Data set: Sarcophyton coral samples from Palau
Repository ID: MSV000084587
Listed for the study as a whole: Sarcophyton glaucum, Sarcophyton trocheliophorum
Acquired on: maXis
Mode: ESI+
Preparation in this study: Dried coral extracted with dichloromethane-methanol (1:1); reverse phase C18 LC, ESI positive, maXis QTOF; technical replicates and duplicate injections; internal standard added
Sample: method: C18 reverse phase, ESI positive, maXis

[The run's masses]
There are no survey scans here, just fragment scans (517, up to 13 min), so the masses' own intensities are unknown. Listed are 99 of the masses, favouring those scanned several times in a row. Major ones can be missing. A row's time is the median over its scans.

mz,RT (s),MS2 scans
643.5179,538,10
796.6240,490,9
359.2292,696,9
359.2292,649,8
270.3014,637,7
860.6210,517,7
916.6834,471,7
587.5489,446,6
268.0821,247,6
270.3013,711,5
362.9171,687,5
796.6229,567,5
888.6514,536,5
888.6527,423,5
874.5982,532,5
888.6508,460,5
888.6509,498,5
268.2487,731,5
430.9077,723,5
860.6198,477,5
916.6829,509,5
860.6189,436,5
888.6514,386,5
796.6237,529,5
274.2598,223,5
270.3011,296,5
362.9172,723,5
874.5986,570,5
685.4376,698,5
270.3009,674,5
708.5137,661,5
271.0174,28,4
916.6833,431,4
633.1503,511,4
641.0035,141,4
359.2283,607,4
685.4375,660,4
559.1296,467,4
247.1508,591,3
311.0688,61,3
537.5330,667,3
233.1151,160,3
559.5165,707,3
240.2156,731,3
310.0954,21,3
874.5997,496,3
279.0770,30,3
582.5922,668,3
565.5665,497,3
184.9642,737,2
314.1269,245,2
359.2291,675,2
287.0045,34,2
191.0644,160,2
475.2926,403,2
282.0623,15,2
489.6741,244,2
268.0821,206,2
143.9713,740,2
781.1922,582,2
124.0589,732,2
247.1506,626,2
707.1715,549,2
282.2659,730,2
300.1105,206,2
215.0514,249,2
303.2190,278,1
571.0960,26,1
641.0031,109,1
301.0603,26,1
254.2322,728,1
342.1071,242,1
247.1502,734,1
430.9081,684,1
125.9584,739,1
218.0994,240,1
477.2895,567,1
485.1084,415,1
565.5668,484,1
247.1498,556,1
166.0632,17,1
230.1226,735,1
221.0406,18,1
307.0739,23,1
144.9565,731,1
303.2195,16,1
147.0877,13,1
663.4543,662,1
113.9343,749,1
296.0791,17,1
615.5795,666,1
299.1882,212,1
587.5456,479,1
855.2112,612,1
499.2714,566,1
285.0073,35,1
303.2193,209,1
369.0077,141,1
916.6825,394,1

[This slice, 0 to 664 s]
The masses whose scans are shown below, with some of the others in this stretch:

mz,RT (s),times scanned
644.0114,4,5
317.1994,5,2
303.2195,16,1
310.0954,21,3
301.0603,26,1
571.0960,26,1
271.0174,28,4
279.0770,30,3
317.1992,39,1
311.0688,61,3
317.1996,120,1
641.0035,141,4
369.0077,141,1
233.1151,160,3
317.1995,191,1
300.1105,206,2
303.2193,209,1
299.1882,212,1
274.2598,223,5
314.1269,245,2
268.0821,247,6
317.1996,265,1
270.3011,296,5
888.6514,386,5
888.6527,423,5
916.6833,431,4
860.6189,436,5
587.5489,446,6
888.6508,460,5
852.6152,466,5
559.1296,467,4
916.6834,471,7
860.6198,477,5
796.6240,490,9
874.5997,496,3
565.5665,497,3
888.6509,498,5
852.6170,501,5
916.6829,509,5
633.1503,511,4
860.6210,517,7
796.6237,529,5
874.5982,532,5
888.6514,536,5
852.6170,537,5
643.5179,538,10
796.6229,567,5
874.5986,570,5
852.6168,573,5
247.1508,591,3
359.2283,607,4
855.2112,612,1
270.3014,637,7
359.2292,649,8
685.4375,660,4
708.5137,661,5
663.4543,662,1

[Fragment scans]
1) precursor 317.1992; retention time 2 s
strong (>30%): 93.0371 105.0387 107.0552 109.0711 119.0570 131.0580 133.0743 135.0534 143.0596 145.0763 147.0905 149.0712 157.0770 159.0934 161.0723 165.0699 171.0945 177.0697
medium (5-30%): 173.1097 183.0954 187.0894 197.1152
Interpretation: Low-mass fragments fit 145.0763 C9H9N2+.

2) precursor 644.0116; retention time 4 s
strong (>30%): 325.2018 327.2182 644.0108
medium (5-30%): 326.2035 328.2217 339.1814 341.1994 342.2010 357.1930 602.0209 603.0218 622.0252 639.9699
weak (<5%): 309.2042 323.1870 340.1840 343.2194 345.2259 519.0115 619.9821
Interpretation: Likely inorganic or metal-containing ion. A better scan would help confirm this. (p = 0.77)

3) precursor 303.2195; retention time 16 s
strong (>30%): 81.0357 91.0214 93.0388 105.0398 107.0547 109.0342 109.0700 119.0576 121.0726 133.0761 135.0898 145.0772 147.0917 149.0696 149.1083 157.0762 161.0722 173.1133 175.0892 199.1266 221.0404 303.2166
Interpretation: Low-mass fragments fit 157.0762 C10H9N2+, 147.0917 C9H11N2+, 133.0761 C8H9N2+.

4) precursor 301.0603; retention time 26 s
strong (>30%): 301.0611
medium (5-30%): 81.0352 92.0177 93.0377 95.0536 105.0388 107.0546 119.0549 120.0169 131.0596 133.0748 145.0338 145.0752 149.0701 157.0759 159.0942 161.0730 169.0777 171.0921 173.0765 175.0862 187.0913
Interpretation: Low-mass fragments fit 157.0759 C10H9N2+.

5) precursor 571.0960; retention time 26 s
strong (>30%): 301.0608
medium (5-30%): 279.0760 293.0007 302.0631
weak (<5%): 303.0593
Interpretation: Candidate ion formulas, none certain: C25H23N4O8S2+ 0.08.

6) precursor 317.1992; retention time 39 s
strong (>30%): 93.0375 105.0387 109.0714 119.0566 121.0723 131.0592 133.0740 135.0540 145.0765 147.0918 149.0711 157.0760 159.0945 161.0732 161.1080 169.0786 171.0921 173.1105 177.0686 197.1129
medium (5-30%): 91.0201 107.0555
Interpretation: Low-mass fragments fit 171.0921 C11H11N2+, 157.0760 C10H9N2+, 147.0918 C9H11N2+, 145.0765 C9H9N2+.

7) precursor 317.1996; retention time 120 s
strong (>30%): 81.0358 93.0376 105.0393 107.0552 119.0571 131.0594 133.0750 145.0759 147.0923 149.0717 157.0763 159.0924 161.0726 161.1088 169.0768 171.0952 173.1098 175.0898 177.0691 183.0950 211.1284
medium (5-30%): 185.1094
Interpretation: Low-mass fragments fit 157.0763 C10H9N2+, 145.0759 C9H9N2+.

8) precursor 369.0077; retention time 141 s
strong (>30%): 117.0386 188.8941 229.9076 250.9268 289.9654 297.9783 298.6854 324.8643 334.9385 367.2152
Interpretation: Likely inorganic or metal-containing ion. (p = 0.65)

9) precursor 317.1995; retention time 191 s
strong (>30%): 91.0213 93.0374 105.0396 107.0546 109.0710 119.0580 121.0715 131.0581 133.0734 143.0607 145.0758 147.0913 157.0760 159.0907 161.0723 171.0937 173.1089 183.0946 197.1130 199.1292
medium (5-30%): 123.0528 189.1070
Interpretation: Low-mass fragments fit 157.0760 C10H9N2+, 147.0913 C9H11N2+, 145.0758 C9H9N2+, 143.0607 C9H7N2+.

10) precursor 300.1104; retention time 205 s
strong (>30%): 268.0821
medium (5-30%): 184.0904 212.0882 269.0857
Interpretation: Not annotated.

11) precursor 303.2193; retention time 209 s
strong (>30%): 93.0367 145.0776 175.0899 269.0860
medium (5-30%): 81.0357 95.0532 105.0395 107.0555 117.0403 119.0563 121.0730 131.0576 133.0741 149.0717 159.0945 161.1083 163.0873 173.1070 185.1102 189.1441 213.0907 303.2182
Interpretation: Low-mass fragments fit 173.1070 C11H13N2+.

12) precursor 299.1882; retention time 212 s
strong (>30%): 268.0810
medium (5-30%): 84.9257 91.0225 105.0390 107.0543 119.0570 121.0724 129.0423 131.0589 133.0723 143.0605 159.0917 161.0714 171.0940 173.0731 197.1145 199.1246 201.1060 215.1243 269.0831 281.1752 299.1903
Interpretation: Low-mass fragments fit 159.0917 C10H11N2+, 143.0605 C9H7N2+. Commonly read as 159.0917 (tryptophan immonium), though other structures fit.

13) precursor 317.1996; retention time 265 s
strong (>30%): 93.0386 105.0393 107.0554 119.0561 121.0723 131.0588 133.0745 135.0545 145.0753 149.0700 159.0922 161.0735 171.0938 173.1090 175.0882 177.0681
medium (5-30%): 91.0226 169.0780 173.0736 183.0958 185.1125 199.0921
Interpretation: Low-mass fragments fit 159.0922 C10H11N2+. Commonly read as 159.0922 (tryptophan immonium), though other structures fit.

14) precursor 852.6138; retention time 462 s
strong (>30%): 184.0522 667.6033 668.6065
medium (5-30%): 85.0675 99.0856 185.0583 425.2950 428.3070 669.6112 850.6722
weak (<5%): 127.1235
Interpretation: Best ion formula, uncertain: C48H87NO9P+. (p = 0.52).
Peak assignments: 667.6033: C45H79O3+

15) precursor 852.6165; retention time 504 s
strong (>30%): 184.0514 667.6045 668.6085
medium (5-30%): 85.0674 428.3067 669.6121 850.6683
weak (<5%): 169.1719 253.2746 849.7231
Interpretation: Best ion formula, uncertain: C48H87NO9P+. (p = 0.52).
Peak assignments: 667.6045: C45H79O3+; 668.6085: C41H83NO3P+

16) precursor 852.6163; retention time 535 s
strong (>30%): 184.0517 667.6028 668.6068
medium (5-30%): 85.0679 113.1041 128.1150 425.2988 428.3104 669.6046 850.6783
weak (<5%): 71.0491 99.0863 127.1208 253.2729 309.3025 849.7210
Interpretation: Best ion formula, uncertain: C48H87NO9P+. (p = 0.52).
Peak assignments: 71.0491: C4H7O+; 667.6028: C45H79O3+

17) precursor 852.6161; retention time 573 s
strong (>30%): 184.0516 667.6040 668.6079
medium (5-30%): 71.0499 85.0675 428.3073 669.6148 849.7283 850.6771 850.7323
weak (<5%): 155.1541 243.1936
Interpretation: Best ion formula, uncertain: C48H87NO9P+. (p = 0.52).
Peak assignments: 71.0499: C4H7O+; 667.6040: C45H79O3+; 668.6079: C45H80O3+•

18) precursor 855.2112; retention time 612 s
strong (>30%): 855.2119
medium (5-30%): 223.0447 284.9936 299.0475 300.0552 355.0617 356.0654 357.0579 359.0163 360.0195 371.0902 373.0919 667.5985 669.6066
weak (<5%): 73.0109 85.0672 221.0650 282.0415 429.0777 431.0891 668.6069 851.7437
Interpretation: Best ion formula, uncertain: C42H40NaO18+. A better scan would help confirm this. (p = 0.85).
Peak assignments: 221.0650: C8H13O7+; 223.0447: C7H11O8+; 356.0654: C20H13NaO5+•; 357.0579: C16H14NaO8+; 373.0919: C19H17O8+; 429.0777: C19H18NaO10+; 855.2119: precursor

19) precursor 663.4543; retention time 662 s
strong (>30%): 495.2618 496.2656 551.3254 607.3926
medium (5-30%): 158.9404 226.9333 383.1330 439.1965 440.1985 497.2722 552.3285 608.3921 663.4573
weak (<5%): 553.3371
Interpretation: Ion formula C42H64O4P+; adduct and structure open. A better scan would help confirm this.

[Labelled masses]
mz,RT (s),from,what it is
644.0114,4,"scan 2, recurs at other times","probably an inorganic or metal-containing ion (perhaps background, or a peak's tail)"
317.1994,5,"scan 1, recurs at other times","unassigned (perhaps background, or a peak's tail)"
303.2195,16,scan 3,unassigned
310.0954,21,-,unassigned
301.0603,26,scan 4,unassigned
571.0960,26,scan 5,unassigned
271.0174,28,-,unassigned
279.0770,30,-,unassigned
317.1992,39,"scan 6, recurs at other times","unassigned (perhaps background, or a peak's tail)"
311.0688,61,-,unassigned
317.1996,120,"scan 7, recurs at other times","unassigned (perhaps background, or a peak's tail)"
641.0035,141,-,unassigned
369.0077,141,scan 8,probably an inorganic or metal-containing ion
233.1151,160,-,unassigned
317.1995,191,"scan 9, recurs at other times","unassigned (perhaps background, or a peak's tail)"
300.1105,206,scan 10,unassigned
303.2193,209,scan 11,unassigned
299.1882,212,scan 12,unassigned
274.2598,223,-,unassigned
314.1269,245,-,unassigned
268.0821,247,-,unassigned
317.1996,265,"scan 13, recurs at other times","unassigned (perhaps background, or a peak's tail)"
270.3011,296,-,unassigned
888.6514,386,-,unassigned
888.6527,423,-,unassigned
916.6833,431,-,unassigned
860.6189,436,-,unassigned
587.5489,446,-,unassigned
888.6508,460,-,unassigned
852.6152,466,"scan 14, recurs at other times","tentatively C48H87NO9P+ (perhaps background, or a peak's tail)"
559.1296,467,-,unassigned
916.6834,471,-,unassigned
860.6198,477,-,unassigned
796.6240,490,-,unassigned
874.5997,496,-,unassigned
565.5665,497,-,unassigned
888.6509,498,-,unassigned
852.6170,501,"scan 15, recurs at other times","tentatively C48H87NO9P+ (perhaps background, or a peak's tail)"
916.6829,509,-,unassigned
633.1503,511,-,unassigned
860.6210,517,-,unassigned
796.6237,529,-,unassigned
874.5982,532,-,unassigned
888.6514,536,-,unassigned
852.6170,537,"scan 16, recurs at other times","tentatively C48H87NO9P+ (perhaps background, or a peak's tail)"
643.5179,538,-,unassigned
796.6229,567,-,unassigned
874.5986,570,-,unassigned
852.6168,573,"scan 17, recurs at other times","tentatively C48H87NO9P+ (perhaps background, or a peak's tail)"
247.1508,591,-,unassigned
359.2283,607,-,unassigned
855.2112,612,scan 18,tentatively C42H40NaO18+
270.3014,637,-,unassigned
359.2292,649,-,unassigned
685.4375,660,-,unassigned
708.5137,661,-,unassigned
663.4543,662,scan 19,probably C42H64O4P+